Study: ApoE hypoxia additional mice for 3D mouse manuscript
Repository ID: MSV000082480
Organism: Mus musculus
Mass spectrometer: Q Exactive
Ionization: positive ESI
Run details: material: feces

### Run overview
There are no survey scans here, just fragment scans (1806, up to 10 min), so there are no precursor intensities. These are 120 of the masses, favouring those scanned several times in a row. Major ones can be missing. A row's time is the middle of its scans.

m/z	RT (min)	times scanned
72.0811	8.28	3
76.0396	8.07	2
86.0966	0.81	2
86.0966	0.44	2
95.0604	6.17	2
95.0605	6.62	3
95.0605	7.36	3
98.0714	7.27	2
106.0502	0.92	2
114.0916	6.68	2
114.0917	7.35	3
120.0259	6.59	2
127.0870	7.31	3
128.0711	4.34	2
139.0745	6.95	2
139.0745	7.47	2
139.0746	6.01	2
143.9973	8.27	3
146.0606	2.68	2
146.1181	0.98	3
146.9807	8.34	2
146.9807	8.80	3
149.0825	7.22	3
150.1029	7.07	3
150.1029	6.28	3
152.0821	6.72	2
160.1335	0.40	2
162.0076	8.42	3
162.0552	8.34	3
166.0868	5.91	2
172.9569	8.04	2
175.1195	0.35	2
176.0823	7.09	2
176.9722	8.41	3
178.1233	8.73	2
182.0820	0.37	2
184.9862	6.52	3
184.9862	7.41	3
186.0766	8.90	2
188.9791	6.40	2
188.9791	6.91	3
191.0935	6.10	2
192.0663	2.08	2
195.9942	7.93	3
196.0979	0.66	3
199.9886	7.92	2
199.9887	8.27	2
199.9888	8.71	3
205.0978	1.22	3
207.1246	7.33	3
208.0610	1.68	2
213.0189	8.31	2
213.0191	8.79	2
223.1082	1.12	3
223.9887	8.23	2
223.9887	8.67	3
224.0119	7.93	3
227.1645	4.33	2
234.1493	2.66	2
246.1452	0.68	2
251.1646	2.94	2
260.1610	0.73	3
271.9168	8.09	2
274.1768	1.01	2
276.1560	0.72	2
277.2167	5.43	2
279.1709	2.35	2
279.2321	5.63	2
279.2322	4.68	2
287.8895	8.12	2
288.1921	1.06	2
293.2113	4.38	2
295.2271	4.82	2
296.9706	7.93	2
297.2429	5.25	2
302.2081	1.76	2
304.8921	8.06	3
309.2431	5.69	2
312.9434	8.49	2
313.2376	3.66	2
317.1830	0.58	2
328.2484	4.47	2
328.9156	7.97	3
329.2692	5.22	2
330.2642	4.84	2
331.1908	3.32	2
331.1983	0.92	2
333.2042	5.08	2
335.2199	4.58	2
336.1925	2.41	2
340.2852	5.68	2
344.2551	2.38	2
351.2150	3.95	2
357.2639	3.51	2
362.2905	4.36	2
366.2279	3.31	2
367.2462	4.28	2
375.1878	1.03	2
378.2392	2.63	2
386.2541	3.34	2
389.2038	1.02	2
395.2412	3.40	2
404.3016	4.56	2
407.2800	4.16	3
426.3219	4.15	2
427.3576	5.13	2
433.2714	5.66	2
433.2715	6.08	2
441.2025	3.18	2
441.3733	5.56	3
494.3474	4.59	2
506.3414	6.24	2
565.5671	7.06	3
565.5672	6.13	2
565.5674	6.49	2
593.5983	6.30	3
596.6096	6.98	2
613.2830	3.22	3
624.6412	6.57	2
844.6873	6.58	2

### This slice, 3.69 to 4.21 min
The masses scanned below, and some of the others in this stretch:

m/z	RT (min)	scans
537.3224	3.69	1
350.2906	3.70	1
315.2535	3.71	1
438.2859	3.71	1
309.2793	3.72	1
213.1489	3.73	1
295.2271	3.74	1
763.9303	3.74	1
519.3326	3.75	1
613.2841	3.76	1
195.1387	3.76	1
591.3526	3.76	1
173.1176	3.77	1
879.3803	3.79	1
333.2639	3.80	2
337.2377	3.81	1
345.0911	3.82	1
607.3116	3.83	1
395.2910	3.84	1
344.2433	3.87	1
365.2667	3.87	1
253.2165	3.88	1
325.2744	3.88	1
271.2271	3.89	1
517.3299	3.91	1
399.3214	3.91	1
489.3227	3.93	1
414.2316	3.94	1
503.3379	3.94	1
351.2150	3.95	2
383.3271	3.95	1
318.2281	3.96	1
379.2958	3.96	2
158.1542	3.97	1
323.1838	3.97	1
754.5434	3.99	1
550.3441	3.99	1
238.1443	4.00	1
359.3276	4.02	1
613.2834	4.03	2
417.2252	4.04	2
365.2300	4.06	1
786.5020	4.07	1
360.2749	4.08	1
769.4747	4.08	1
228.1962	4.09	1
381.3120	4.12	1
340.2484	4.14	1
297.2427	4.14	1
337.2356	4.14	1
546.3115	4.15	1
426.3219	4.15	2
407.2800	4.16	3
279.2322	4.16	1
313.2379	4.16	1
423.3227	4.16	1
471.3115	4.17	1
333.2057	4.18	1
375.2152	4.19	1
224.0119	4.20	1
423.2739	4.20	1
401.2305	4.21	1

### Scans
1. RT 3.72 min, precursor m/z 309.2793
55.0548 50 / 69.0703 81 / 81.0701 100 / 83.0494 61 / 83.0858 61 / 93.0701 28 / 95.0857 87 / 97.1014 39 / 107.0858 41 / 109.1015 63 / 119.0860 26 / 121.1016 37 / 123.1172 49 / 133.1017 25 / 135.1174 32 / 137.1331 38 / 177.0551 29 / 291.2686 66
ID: The ion is C20H37O2+.
Annotated peaks: 55.0548 C4H7+ | 69.0703 C5H9+ | 81.0701 C6H9+ | 83.0494 C5H7O+ | 83.0858 C6H11+ | 93.0701 C7H9+ | 95.0857 C7H11+ | 97.1014 C7H13+ | 107.0858 C8H11+ | 109.1015 C8H13+ | 119.0860 C9H11+ | 121.1016 C9H13+ (C11H24O2 lost) | 123.1172 C9H15+ (C11H22O2 lost) | 133.1017 C10H13+ | 135.1174 C10H15+ (C10H22O2 lost) | 137.1331 C10H17+ (C10H20O2 lost) | 291.2686 C20H35O+ (H2O lost)

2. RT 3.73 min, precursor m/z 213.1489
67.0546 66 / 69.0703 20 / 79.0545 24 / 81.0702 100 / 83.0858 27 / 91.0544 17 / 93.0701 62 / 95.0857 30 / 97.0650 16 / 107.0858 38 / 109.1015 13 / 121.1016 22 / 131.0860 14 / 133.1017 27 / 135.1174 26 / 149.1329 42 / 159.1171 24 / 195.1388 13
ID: The ion is C12H21O3+.
Annotated peaks: 67.0546 C5H7+ (C7H14O3 lost) | 69.0703 C5H9+ (C7H12O3 lost) | 79.0545 C6H7+ (C6H14O3 lost) | 81.0702 C6H9+ (C6H12O3 lost) | 83.0858 C6H11+ (C6H10O3 lost) | 91.0544 C7H7+ | 93.0701 C7H9+ (C5H12O3 lost) | 95.0857 C7H11+ (C5H10O3 lost) | 97.0650 C6H9O+ (C6H12O2 lost) | 107.0858 C8H11+ (C4H10O3 lost) | 109.1015 C8H13+ (C4H8O3 lost) | 121.1016 C9H13+ (C3H8O3 lost) | 131.0860 C10H11+ | 133.1017 C10H13+ | 135.1174 C10H15+ (C2H6O3 lost) | 149.1329 C11H17+ (CH2O2 + H2O lost) | 159.1171 C12H15+ (3 H2O lost) | 195.1388 C12H19O2+ (H2O lost)

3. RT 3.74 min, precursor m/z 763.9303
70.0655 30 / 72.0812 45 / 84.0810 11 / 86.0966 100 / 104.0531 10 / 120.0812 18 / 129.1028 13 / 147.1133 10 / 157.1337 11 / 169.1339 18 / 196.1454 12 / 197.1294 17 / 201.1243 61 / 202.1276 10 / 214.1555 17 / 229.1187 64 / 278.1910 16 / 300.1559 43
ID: Low-mass fragments fit 169.1339 C9H17N2O+, 157.1337 C8H17N2O+, 147.1133 C6H15N2O2+, 129.1028 C6H13N2O+, 120.0812 C8H10N+, 86.0966 C5H12N+, 84.0810 C5H10N+, 72.0812 C4H10N+, 70.0655 C4H8N+. Possible markers: 120.0812 (phenylalanine immonium), 86.0966 (leucine or isoleucine immonium), 70.0655 (proline immonium). No confident formula. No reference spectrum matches.

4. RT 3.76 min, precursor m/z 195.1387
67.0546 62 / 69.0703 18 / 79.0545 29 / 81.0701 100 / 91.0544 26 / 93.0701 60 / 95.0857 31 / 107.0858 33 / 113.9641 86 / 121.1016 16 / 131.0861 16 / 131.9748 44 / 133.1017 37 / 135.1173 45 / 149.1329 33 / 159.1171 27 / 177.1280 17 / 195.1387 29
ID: The ion is C12H19O2+. Class: Lactones.
Annotated peaks: 67.0546 C5H7+ (C7H12O2 lost) | 69.0703 C5H9+ (C7H10O2 lost) | 79.0545 C6H7+ (C6H12O2 lost) | 81.0701 C6H9+ (C6H10O2 lost) | 91.0544 C7H7+ (C5H12O2 lost) | 93.0701 C7H9+ (C5H10O2 lost) | 95.0857 C7H11+ (C5H8O2 lost) | 107.0858 C8H11+ (C4H8O2 lost) | 121.1016 C9H13+ (C3H6O2 lost) | 131.0861 C10H11+ | 133.1017 C10H13+ (C2H6O2 lost) | 135.1173 C10H15+ (C2H4O2 lost) | 149.1329 C11H17+ (CH2O2 lost) | 159.1171 C12H15+ (2 H2O lost) | 177.1280 C12H17O+ (H2O lost) | 195.1387 C12H19O2+ precursor

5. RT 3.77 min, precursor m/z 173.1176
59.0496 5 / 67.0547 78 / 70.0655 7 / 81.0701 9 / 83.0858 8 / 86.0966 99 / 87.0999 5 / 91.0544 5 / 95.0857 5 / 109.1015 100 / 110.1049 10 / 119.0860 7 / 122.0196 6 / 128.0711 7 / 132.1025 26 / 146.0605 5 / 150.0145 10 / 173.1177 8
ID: Mass differences fit CH2O2 + H2O to 109.1015. Low-mass fragments fit 132.1025 C6H14NO2+, 128.0711 C6H10NO2+, 109.1015 C8H13+, 95.0857 C7H11+, 83.0858 C6H11+, 81.0701 C6H9+, 67.0547 C5H7+. No confident formula. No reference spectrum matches.

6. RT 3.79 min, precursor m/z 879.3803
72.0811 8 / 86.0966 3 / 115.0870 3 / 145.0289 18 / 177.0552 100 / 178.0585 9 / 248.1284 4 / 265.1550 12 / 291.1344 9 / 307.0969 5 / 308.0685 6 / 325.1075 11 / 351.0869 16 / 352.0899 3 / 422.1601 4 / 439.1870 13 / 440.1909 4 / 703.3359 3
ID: Ion formula probably C48H55N4O12+.
Annotated peaks: 72.0811 C4H10N+ | 145.0289 C9H5O2+ | 177.0552 C10H9O3+ | 265.1550 C14H21N2O3+ | 291.1344 C15H19N2O4+ | 307.0969 C19H15O4+ | 308.0685 C16H10N3O4+ | 325.1075 C19H17O5+ | 351.0869 C20H15O6+ | 439.1870 C24H27N2O6+

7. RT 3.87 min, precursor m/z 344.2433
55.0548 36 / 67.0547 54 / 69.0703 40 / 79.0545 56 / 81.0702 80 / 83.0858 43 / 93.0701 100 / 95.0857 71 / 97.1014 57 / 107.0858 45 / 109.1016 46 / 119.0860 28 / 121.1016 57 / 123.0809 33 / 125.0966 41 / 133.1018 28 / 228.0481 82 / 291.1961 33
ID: Ion C18H34NO5+, likely [M+NH4]+ of C18H30O5; structure open.
Annotated peaks: 55.0548 C4H7+ | 67.0547 C5H7+ | 69.0703 C5H9+ | 79.0545 C6H7+ | 81.0702 C6H9+ | 83.0858 C6H11+ | 93.0701 C7H9+ | 95.0857 C7H11+ | 97.1014 C7H13+ | 107.0858 C8H11+ | 109.1016 C8H13+ | 119.0860 C9H11+ | 121.1016 C9H13+ | 123.0809 C8H11O+ | 125.0966 C8H13O+ | 133.1018 C10H13+ | 291.1961 C18H27O3+ (2 H2O + NH3 lost)

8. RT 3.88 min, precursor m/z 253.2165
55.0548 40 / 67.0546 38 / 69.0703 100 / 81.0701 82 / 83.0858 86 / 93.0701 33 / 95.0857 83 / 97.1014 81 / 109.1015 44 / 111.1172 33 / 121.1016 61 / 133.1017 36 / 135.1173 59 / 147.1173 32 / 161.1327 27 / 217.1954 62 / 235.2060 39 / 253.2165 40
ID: The ion is C16H29O2+. Class: Fatty Acyls.
Annotated peaks: 55.0548 C4H7+ (C12H22O2 lost) | 67.0546 C5H7+ (C11H22O2 lost) | 69.0703 C5H9+ (C11H20O2 lost) | 81.0701 C6H9+ (C10H20O2 lost) | 83.0858 C6H11+ (C10H18O2 lost) | 93.0701 C7H9+ (C9H20O2 lost) | 95.0857 C7H11+ (C9H18O2 lost) | 97.1014 C7H13+ (C9H16O2 lost) | 109.1015 C8H13+ (C8H16O2 lost) | 111.1172 C8H15+ (C8H14O2 lost) | 121.1016 C9H13+ (C7H16O2 lost) | 133.1017 C10H13+ | 135.1173 C10H15+ (C6H14O2 lost) | 217.1954 C16H25+ (2 H2O lost) | 235.2060 C16H27O+ (H2O lost) | 253.2165 C16H29O2+ precursor

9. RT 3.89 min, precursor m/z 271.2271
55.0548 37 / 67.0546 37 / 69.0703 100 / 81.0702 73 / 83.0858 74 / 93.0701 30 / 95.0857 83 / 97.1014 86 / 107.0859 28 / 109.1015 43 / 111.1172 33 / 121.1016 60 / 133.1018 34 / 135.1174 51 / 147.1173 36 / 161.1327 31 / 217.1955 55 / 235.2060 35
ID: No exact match. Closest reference: 16-hydroxypalmitic acid, O=C(O)CCCCCCCCCCCCCCCO ([M+H]+ 273.2424), shifted by -2.0157 (-H2). 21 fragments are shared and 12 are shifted. That gives C16H30O3 ([M+H]+). Most simply two fewer hydrogens (one more ring or double bond), position undetermined. The link is tentative.
Annotated peaks: 55.0548 C4H7+ | 67.0546 C5H7+ | 69.0703 C5H9+ | 81.0702 C6H9+ (C10H22O3 lost) | 83.0858 C6H11+ (C10H20O3 lost) | 93.0701 C7H9+ | 95.0857 C7H11+ (C9H20O3 lost) | 97.1014 C7H13+ (C9H18O3 lost) | 107.0859 C8H11+ | 109.1015 C8H13+ (C8H18O3 lost) | 111.1172 C8H15+ (C8H16O3 lost) | 121.1016 C9H13+ | 133.1018 C10H13+ | 135.1174 C10H15+ | 147.1173 C11H15+ | 217.1955 C16H25+ (3 H2O lost) | 235.2060 C16H27O+ (2 H2O lost)

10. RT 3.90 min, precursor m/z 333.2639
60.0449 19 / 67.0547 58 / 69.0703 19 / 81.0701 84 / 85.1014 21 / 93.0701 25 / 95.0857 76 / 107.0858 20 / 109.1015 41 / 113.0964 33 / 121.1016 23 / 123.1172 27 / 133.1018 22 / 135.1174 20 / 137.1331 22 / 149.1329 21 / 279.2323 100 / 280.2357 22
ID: Ion C18H37O5+, likely [M+H]+ of C18H36O5; structure open. Class: Fatty Acyls.
Ranked candidates for C18H36O5 [M+H]+: CCCCCC(O)C(O)CC(O)CCCCCCCCC(=O)O (in silico) 5% | 9,10,13-trihydroxystearic acid, CCCCCC(O)CCC(O)C(O)CCCCCCCC(=O)O 4% | 9,12,13-trihydroxyoctadecanoic acid, CCCCCC(O)C(O)CCC(O)CCCCCCCC(=O)O (in silico) 3% | other 88%
Annotated peaks: 67.0547 C5H7+ | 69.0703 C5H9+ | 81.0701 C6H9+ | 85.1014 C6H13+ | 93.0701 C7H9+ | 95.0857 C7H11+ | 107.0858 C8H11+ | 109.1015 C8H13+ | 113.0964 C7H13O+ | 121.1016 C9H13+ | 123.1172 C9H15+ | 133.1018 C10H13+ | 135.1174 C10H15+ | 137.1331 C10H17+ | 149.1329 C11H17+ | 279.2323 C18H31O2+ (3 H2O lost)

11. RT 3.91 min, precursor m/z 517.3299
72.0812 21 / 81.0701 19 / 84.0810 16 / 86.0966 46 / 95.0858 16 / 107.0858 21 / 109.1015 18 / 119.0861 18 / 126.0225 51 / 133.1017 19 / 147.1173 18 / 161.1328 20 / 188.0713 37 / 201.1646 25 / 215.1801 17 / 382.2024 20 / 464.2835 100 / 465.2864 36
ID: C26H45NO6S, [M+NH4]+: Taurochenodeoxycholic acid or an isomer (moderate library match). C1CC2C3C(O)CC4CC(O)CCC4(C)C3CCC2(C)C1C(C)CCC(=O)NCCS(=O)(=O)O Ambiguous: CSCCC(NC(CO)C1(O)CCC2C3CCC4CC(O)CCC4(C)C3C(O)CC21C)C(=O)O fits too. Compound class: Lipids and lipid-like molecules / Steroids and steroid derivatives.
Annotated peaks: 81.0701 C6H9+ | 95.0858 C7H11+ | 107.0858 C8H11+ | 109.1015 C8H13+ | 119.0861 C9H11+ | 126.0225 C2H8NO3S+ | 133.1017 C10H13+ | 147.1173 C11H15+ | 161.1328 C12H17+ | 201.1646 C15H21+ | 215.1801 C16H23+ | 464.2835 C26H42NO4S+ (2 H2O + NH3 lost)

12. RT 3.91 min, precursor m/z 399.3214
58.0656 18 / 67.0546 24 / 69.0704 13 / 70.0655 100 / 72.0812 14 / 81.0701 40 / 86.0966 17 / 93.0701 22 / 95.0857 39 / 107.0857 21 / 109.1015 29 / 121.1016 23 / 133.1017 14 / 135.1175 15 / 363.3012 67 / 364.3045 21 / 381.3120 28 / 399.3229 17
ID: Ion C22H43N2O4+, likely [M+H]+ of C22H42N2O4; structure open.
Annotated peaks: 58.0656 C3H8N+ | 67.0546 C5H7+ | 69.0704 C5H9+ | 70.0655 C4H8N+ | 72.0812 C4H10N+ | 81.0701 C6H9+ | 86.0966 C5H12N+ | 93.0701 C7H9+ | 95.0857 C7H11+ | 107.0857 C8H11+ | 109.1015 C8H13+ | 121.1016 C9H13+ | 133.1017 C10H13+ | 135.1175 C10H15+ | 363.3012 C22H39N2O2+ (2 H2O lost) | 381.3120 C22H41N2O3+ (H2O lost) | 399.3229 C22H43N2O4+ precursor

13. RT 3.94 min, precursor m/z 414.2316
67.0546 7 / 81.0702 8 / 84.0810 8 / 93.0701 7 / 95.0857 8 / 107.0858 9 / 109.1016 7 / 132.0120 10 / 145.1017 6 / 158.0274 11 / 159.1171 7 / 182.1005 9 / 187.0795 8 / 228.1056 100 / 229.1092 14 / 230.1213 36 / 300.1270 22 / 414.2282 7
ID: Tentative formulas, best first: C21H36NO5S+, score 0.88. If right, neutral C21H35NO5S, [M+H]+. Assuming C21H36NO5S+: fragment formulas: 300.1270 C14H22NO4S+, 230.1213 C11H20NO2S+, 228.1056 C11H18NO2S+, 187.0795 C9H15O2S+, 182.1005 C10H16NS+, 159.1171 C12H15+, 158.0274 C6H8NO2S+, 145.1017 C11H13+, 132.0120 C4H6NO2S+, 109.1016 C8H13+, 107.0858 C8H11+, 95.0857 C7H11+, 93.0701 C7H9+, 84.0810 C5H10N+, 81.0702 C6H9+, 67.0546 C5H7+. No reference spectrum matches.

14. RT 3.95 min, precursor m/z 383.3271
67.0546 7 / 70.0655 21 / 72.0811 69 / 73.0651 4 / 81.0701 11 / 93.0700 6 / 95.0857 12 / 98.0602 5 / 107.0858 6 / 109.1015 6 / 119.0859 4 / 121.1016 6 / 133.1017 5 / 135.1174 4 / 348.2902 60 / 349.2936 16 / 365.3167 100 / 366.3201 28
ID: Ion C22H43N2O3+, likely [M+H]+ of C22H42N2O3; structure open.
Annotated peaks: 67.0546 C5H7+ | 70.0655 C4H8N+ | 72.0811 C4H10N+ | 73.0651 C4H9O+ | 81.0701 C6H9+ | 93.0700 C7H9+ | 95.0857 C7H11+ | 98.0602 C5H8NO+ | 107.0858 C8H11+ | 109.1015 C8H13+ | 119.0859 C9H11+ | 121.1016 C9H13+ | 133.1017 C10H13+ | 135.1174 C10H15+ | 348.2902 C22H38NO2+ (H2O + NH3 lost) | 365.3167 C22H41N2O2+ (H2O lost)

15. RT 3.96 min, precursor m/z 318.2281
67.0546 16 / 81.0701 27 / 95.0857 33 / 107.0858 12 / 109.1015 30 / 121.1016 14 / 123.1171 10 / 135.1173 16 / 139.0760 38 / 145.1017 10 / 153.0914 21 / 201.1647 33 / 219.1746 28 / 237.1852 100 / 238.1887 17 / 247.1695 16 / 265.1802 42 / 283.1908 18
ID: Ion C16H32NO5+, likely [M+NH4]+ of C16H28O5; structure open.
Annotated peaks: 67.0546 C5H7+ | 81.0701 C6H9+ | 95.0857 C7H11+ | 107.0858 C8H11+ | 109.1015 C8H13+ | 121.1016 C9H13+ | 123.1171 C9H15+ (C7H17NO5 lost) | 135.1173 C10H15+ | 139.0760 C8H11O2+ | 145.1017 C11H13+ | 153.0914 C9H13O2+ | 201.1647 C15H21+ | 219.1746 C15H23O+ | 237.1852 C15H25O2+ | 247.1695 C16H23O2+ | 265.1802 C16H25O3+ (2 H2O + NH3 lost) | 283.1908 C16H27O4+ (H2O + NH3 lost)

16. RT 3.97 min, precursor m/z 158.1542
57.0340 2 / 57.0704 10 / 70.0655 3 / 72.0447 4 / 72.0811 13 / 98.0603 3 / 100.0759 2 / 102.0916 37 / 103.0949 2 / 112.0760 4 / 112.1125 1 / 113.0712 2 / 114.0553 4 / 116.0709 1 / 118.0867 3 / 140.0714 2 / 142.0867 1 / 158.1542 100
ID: Ion C9H20NO+, likely [M+H]+ of C9H19NO; structure open.
Ranked candidates for C9H19NO [M+H]+: N,N-dibutylformamide, CCCCN(C=O)CCCC 11% | N-(2-methylpropyl)pentanamide, CCCCC(=O)NCC(C)C 4% | other 85%
Annotated peaks: 57.0340 C3H5O+ (C6H15N lost) | 57.0704 C4H9+ (C5H11NO lost) | 70.0655 C4H8N+ (C5H12O lost) | 72.0447 C3H6NO+ (C6H14 lost) | 72.0811 C4H10N+ (C5H10O lost) | 100.0759 C5H10NO+ (C4H10 lost) | 102.0916 C5H12NO+ (C4H8 lost) | 158.1542 C9H20NO+ precursor

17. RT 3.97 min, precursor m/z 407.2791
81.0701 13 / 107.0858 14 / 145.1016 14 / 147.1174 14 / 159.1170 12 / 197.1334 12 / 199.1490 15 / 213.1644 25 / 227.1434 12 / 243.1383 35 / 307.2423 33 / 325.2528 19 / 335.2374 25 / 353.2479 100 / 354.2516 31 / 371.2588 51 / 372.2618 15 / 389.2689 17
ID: [M+H]+, C24H38O5, CC(CCC(=O)O)C1CCC2C3C(O)CC4CC(O)CCC4(C)C3CC(=O)C12C, 3-alpha-7-beta-12-keto [level 2]. Belongs to Lipids and lipid-like molecules > Steroids and steroid derivatives.
Annotated peaks: 81.0701 C6H9+ | 107.0858 C8H11+ | 145.1016 C11H13+ | 147.1174 C11H15+ | 159.1170 C12H15+ | 197.1334 C15H17+ | 199.1490 C15H19+ | 213.1644 C16H21+ (C8H18O5 lost) | 307.2423 C23H31+ | 325.2528 C23H33O+ | 335.2374 C24H31O+ | 353.2479 C24H33O2+ (3 H2O lost) | 371.2588 C24H35O3+ (2 H2O lost) | 389.2689 C24H37O4+ (H2O lost)

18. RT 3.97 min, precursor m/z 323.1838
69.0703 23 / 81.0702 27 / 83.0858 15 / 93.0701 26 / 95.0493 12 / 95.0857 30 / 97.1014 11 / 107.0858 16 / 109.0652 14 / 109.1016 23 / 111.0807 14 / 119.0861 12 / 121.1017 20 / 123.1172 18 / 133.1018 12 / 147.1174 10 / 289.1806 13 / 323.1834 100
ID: Appears at about the same time as scan 15, and the two masses fit one molecule, C16H28O5, as [M+NH4]+ there and [M+Na]+ here. That would make the ion C16H28NaO5+.
Annotated peaks: 69.0703 C5H9+ | 81.0702 C6H9+ | 83.0858 C6H11+ | 93.0701 C7H9+ | 95.0493 C6H7O+ | 95.0857 C7H11+ | 97.1014 C7H13+ | 107.0858 C8H11+ | 109.0652 C7H9O+ | 109.1016 C8H13+ | 111.0807 C7H11O+ | 119.0861 C9H11+ | 121.1017 C9H13+ | 123.1172 C9H15+ | 133.1018 C10H13+ | 147.1174 C11H15+ | 323.1834 C16H28NaO5+ precursor

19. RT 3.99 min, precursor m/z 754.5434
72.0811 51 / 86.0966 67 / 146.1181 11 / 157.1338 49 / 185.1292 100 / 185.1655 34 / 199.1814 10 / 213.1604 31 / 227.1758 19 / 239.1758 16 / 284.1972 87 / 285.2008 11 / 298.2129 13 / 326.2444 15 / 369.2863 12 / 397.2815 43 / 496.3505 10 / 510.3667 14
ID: Ion C38H72N7O8+, likely [M+H]+ of C38H71N7O8; structure open.
Annotated peaks: 72.0811 C4H10N+ | 86.0966 C5H12N+ | 146.1181 C7H16NO2+ | 157.1338 C8H17N2O+ | 185.1292 C9H17N2O2+ | 185.1655 C10H21N2O+ | 199.1814 C11H23N2O+ | 213.1604 C11H21N2O2+ | 227.1758 C12H23N2O2+ | 239.1758 C13H23N2O2+ | 284.1972 C14H26N3O3+ | 298.2129 C15H28N3O3+ | 326.2444 C17H32N3O3+ | 369.2863 C19H37N4O3+ | 496.3505 C25H46N5O5+ | 510.3667 C26H48N5O5+

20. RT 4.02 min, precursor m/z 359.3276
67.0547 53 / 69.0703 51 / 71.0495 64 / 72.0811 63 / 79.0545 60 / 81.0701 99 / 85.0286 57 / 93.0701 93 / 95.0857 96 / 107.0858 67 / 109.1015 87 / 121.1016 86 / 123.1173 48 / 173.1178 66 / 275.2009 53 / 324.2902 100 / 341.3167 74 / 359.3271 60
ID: Ion C20H43N2O3+, likely [M+H]+ of C20H42N2O3; structure open.
Ranked candidates for C20H42N2O3 [M+H]+: NCCCCNC(=O)CCCCCCCCC(O)CCCCCCO (in silico) 7% | NCCCCNC(=O)CCCCCCCC(O)CCCCCCCO (in silico) 4% | other 89%
Annotated peaks: 67.0547 C5H7+ | 69.0703 C5H9+ | 71.0495 C4H7O+ | 72.0811 C4H10N+ | 79.0545 C6H7+ | 81.0701 C6H9+ | 85.0286 C4H5O2+ | 93.0701 C7H9+ | 95.0857 C7H11+ | 107.0858 C8H11+ | 109.1015 C8H13+ | 121.1016 C9H13+ | 123.1173 C9H15+ | 173.1178 C9H17O3+ (C11H26N2 lost) | 324.2902 C20H38NO2+ (H2O + NH3 lost) | 341.3167 C20H41N2O2+ (H2O lost) | 359.3271 C20H43N2O3+ precursor

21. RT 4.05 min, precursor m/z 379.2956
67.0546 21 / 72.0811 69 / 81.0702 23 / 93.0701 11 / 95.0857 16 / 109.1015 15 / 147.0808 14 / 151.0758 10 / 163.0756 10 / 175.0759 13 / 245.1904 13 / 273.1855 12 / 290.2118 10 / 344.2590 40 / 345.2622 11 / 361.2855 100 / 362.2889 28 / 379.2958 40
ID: Ion C22H39N2O3+, likely [M+H]+ of C22H38N2O3; structure open.
Annotated peaks: 67.0546 C5H7+ | 72.0811 C4H10N+ | 81.0702 C6H9+ | 93.0701 C7H9+ | 95.0857 C7H11+ | 109.1015 C8H13+ | 147.0808 C10H11O+ | 151.0758 C9H11O2+ | 163.0756 C10H11O2+ | 175.0759 C11H11O2+ | 245.1904 C17H25O+ (C5H14N2O2 lost) | 290.2118 C18H28NO2+ (C4H11NO lost) | 344.2590 C22H34NO2+ (H2O + NH3 lost) | 361.2855 C22H37N2O2+ (H2O lost) | 379.2958 C22H39N2O3+ precursor

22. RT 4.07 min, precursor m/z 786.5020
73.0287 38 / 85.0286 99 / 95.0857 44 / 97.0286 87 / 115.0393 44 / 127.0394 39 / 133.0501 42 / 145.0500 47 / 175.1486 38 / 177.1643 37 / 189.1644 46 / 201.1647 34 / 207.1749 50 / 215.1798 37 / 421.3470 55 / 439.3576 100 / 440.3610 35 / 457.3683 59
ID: Ion C41H72NO13+, likely [M+NH4]+ of C41H68O13; structure open. Class: Prenol lipids.
Annotated peaks: 73.0287 C3H5O2+ | 85.0286 C4H5O2+ | 95.0857 C7H11+ | 97.0286 C5H5O2+ | 115.0393 C5H7O3+ | 127.0394 C6H7O3+ | 133.0501 C5H9O4+ | 145.0500 C6H9O4+ | 175.1486 C13H19+ | 177.1643 C13H21+ | 189.1644 C14H21+ | 201.1647 C15H21+ | 207.1749 C14H23O+ | 215.1798 C16H23+ | 421.3470 C30H45O+ | 439.3576 C30H47O2+ | 457.3683 C30H49O3+

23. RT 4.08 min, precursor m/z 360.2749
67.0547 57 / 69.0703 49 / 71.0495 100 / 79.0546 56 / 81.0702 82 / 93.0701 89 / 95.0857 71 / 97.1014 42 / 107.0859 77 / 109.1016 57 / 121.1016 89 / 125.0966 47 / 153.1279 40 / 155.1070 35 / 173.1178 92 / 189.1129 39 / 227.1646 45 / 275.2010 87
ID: The ion is C19H38NO5+. Class: Fatty Acyls.
Annotated peaks: 67.0547 C5H7+ | 69.0703 C5H9+ | 71.0495 C4H7O+ | 79.0546 C6H7+ | 81.0702 C6H9+ | 93.0701 C7H9+ | 95.0857 C7H11+ | 97.1014 C7H13+ | 107.0859 C8H11+ | 109.1016 C8H13+ | 121.1016 C9H13+ | 125.0966 C8H13O+ | 153.1279 C10H17O+ | 155.1070 C9H15O2+ | 173.1178 C9H17O3+ (C10H21NO2 lost) | 189.1129 C9H17O4+ (C10H21NO lost) | 227.1646 C13H23O3+ (C6H15NO2 lost) | 275.2010 C18H27O2+

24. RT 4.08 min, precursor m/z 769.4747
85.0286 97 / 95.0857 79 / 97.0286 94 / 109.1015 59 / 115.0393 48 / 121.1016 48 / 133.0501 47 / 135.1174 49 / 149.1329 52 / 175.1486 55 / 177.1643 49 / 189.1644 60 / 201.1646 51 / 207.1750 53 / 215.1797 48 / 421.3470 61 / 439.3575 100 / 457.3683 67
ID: Elutes with scan 22, and together they fit one molecule, C41H68O13, as [M+NH4]+ there and [M+H]+ here. So this ion is probably C41H69O13+.
Annotated peaks: 85.0286 C4H5O2+ | 95.0857 C7H11+ | 97.0286 C5H5O2+ | 109.1015 C8H13+ | 115.0393 C5H7O3+ | 121.1016 C9H13+ | 133.0501 C5H9O4+ | 135.1174 C10H15+ | 149.1329 C11H17+ | 175.1486 C13H19+ | 177.1643 C13H21+ | 189.1644 C14H21+ | 201.1646 C15H21+ | 207.1750 C14H23O+ | 215.1797 C16H23+ | 439.3575 C30H47O2+ | 457.3683 C30H49O3+

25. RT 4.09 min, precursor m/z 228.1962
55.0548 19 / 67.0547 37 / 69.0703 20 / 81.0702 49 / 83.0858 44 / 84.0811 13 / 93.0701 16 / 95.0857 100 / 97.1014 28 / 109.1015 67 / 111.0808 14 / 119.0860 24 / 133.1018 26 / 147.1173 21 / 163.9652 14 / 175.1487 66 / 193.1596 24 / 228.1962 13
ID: The ion is C13H26NO2+. Class: Fatty Acyls.
Annotated peaks: 55.0548 C4H7+ (C9H19NO2 lost) | 67.0547 C5H7+ (C8H19NO2 lost) | 69.0703 C5H9+ (C8H17NO2 lost) | 81.0702 C6H9+ (C7H17NO2 lost) | 83.0858 C6H11+ (C7H15NO2 lost) | 84.0811 C5H10N+ (C8H16O2 lost) | 93.0701 C7H9+ | 95.0857 C7H11+ (C6H15NO2 lost) | 97.1014 C7H13+ (C6H13NO2 lost) | 109.1015 C8H13+ (C5H13NO2 lost) | 111.0808 C7H11O+ (C6H15NO lost) | 119.0860 C9H11+ | 133.1018 C10H13+ | 147.1173 C11H15+ | 175.1487 C13H19+ (2 H2O + NH3 lost) | 193.1596 C13H21O+ (H2O + NH3 lost) | 228.1962 C13H26NO2+ precursor

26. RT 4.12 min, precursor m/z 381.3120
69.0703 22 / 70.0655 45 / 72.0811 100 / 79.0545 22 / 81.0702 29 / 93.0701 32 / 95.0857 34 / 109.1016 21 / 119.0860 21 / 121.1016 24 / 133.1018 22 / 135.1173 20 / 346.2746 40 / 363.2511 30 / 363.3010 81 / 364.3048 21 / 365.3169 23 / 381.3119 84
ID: The ion is C22H41N2O3+.
Annotated peaks: 69.0703 C5H9+ | 70.0655 C4H8N+ | 72.0811 C4H10N+ | 79.0545 C6H7+ | 81.0702 C6H9+ | 93.0701 C7H9+ | 95.0857 C7H11+ | 109.1016 C8H13+ | 119.0860 C9H11+ | 121.1016 C9H13+ | 133.1018 C10H13+ | 135.1173 C10H15+ | 346.2746 C22H36NO2+ (H2O + NH3 lost) | 363.3010 C22H39N2O2+ (H2O lost) | 381.3119 C22H41N2O3+ precursor

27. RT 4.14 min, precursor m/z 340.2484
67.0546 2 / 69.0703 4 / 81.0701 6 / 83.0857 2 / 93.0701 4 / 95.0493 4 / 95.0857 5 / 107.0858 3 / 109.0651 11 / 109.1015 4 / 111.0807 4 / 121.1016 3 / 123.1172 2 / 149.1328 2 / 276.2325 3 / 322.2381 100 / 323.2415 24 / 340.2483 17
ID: Ion C19H34NO4+, likely [M+H]+ of C19H33NO4; structure open.
Annotated peaks: 81.0701 C6H9+ | 95.0857 C7H11+ | 109.0651 C7H9O+ | 109.1015 C8H13+ | 322.2381 C19H32NO3+ (H2O lost) | 340.2483 C19H34NO4+ precursor

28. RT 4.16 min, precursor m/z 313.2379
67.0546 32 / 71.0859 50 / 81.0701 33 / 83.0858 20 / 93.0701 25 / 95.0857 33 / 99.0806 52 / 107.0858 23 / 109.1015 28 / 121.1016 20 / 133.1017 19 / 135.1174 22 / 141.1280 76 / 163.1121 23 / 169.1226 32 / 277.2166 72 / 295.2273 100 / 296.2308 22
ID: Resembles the [M+H]+ spectrum of FA 18:2;O (m/z 297.2424); the precursor differs by +O. (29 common, 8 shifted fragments) So [M+H]+ of C18H32O4. Likely change: an extra oxygen (hydroxylated or oxidized form). The link is tentative.
Annotated peaks: 67.0546 C5H7+ | 71.0859 C5H11+ | 81.0701 C6H9+ | 83.0858 C6H11+ | 93.0701 C7H9+ | 95.0857 C7H11+ | 99.0806 C6H11O+ | 107.0858 C8H11+ | 109.1015 C8H13+ | 121.1016 C9H13+ (C9H20O4 lost) | 133.1017 C10H13+ | 135.1174 C10H15+ (C8H18O4 lost) | 163.1121 C11H15O+ | 169.1226 C10H17O2+ (C8H16O2 lost) | 277.2166 C18H29O2+ (2 H2O lost) | 295.2273 C18H31O3+ (H2O lost)

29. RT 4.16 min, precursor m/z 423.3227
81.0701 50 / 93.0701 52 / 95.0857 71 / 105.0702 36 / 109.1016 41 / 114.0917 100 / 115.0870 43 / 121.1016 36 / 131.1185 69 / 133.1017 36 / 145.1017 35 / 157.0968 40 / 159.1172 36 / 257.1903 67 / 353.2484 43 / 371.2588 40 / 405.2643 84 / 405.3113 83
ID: Ion C24H43N2O4+, likely [M+H]+ of C24H42N2O4; structure open. This scan alone may not settle the call.
Annotated peaks: 81.0701 C6H9+ | 93.0701 C7H9+ | 95.0857 C7H11+ | 105.0702 C8H9+ | 109.1016 C8H13+ | 114.0917 C6H12NO+ | 115.0870 C5H11N2O+ | 121.1016 C9H13+ | 131.1185 C6H15N2O+ | 133.1017 C10H13+ | 145.1017 C11H13+ | 157.0968 C7H13N2O2+ | 159.1172 C12H15+ | 405.3113 C24H41N2O3+ (H2O lost)

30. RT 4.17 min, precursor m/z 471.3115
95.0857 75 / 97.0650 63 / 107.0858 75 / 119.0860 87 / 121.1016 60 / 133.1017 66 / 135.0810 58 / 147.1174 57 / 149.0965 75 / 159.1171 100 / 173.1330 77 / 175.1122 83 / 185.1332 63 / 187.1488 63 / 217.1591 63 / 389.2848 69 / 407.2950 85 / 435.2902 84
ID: Ion C29H43O5+, likely [M+H]+ of C29H42O5; structure open.
Annotated peaks: 95.0857 C7H11+ | 97.0650 C6H9O+ | 107.0858 C8H11+ | 119.0860 C9H11+ | 121.1016 C9H13+ | 133.1017 C10H13+ | 135.0810 C9H11O+ | 147.1174 C11H15+ | 149.0965 C10H13O+ | 159.1171 C12H15+ | 173.1330 C13H17+ | 175.1122 C12H15O+ | 185.1332 C14H17+ | 187.1488 C14H19+ | 217.1591 C15H21O+ | 389.2848 C28H37O+ | 407.2950 C28H39O2+ (CH2O2 + H2O lost) | 435.2902 C29H39O3+ (2 H2O lost)

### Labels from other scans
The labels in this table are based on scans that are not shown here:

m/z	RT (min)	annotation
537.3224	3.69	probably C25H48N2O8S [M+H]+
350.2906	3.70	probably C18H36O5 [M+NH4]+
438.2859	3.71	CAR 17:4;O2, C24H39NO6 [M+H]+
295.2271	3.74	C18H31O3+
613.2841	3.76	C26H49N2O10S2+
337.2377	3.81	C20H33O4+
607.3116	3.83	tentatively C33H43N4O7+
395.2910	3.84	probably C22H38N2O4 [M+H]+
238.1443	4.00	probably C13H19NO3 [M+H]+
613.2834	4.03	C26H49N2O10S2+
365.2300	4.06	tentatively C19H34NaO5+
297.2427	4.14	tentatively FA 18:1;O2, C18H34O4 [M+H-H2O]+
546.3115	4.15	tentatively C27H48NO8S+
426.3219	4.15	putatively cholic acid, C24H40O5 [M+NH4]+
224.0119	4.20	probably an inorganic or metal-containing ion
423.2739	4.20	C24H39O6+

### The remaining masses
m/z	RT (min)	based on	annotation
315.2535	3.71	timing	probably [M+H-H2O]+ of the molecule that gives 350.2906 (C18H36O5)
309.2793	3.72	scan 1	C20H37O2+
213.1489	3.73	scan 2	C12H21O3+
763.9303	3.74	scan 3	no label
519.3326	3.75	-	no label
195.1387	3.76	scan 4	C12H19O2+
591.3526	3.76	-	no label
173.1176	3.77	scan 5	no label
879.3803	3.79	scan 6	tentatively C48H55N4O12+
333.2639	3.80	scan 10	probably C18H36O5 [M+H]+
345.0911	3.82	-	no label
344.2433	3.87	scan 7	probably C18H30O5 [M+NH4]+
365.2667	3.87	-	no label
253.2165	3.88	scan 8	C16H29O2+
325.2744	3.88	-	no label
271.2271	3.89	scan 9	probably C16H30O3 [M+H]+
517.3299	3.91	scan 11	tentatively Taurochenodeoxycholic acid or an isomer, C26H45NO6S [M+NH4]+
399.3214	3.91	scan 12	probably C22H42N2O4 [M+H]+
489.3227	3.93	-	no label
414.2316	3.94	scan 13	no label
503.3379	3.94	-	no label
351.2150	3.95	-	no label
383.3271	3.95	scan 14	probably C22H42N2O3 [M+H]+
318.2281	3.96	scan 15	probably C16H28O5 [M+NH4]+
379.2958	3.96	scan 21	probably C22H38N2O3 [M+H]+
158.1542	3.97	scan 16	probably C9H19NO [M+H]+
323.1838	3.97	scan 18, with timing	probably [M+Na]+ of the molecule that gives 318.2281 (C16H28O5)
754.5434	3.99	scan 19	probably C38H71N7O8 [M+H]+
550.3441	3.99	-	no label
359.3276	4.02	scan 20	probably C20H42N2O3 [M+H]+
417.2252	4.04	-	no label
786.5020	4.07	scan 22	probably C41H68O13 [M+NH4]+
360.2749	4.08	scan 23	C19H38NO5+
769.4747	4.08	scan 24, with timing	probably [M+H]+ of the molecule that gives 786.5020 (C41H68O13)
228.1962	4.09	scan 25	C13H26NO2+
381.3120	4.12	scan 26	C22H41N2O3+
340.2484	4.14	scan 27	probably C19H33NO4 [M+H]+
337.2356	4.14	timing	probably [M+Na]+ of the molecule that gives 297.2427 (tentatively FA 18:1;O2)
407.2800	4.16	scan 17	putatively 3-alpha-7-beta-12-keto, C24H38O5 [M+H]+
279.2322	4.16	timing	probably [M+H-2H2O]+ of the molecule that gives 297.2427 (tentatively FA 18:1;O2)
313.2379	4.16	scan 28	probably C18H32O4 [M+H]+
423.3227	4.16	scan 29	probably C24H42N2O4 [M+H]+
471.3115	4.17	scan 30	probably C29H42O5 [M+H]+
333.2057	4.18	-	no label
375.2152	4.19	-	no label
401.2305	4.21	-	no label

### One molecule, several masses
- At 3.70 min, 2 masses probably come from one molecule, C18H36O5: 350.2906 [M+NH4]+ and 315.2535 [M+H-H2O]+.
- At 3.96 min, 2 masses probably come from one molecule, C16H28O5: 318.2281 [M+NH4]+ and 323.1838 [M+Na]+.
- At 4.07 min, 2 masses probably come from one molecule, C41H68O13: 786.5020 [M+NH4]+ and 769.4747 [M+H]+.
- At 4.14 min, 3 masses probably come from one molecule, tentatively FA 18:1;O2 (C18H34O4): 297.2427 [M+H-H2O]+, 337.2356 [M+Na]+ and 279.2322 [M+H-2H2O]+.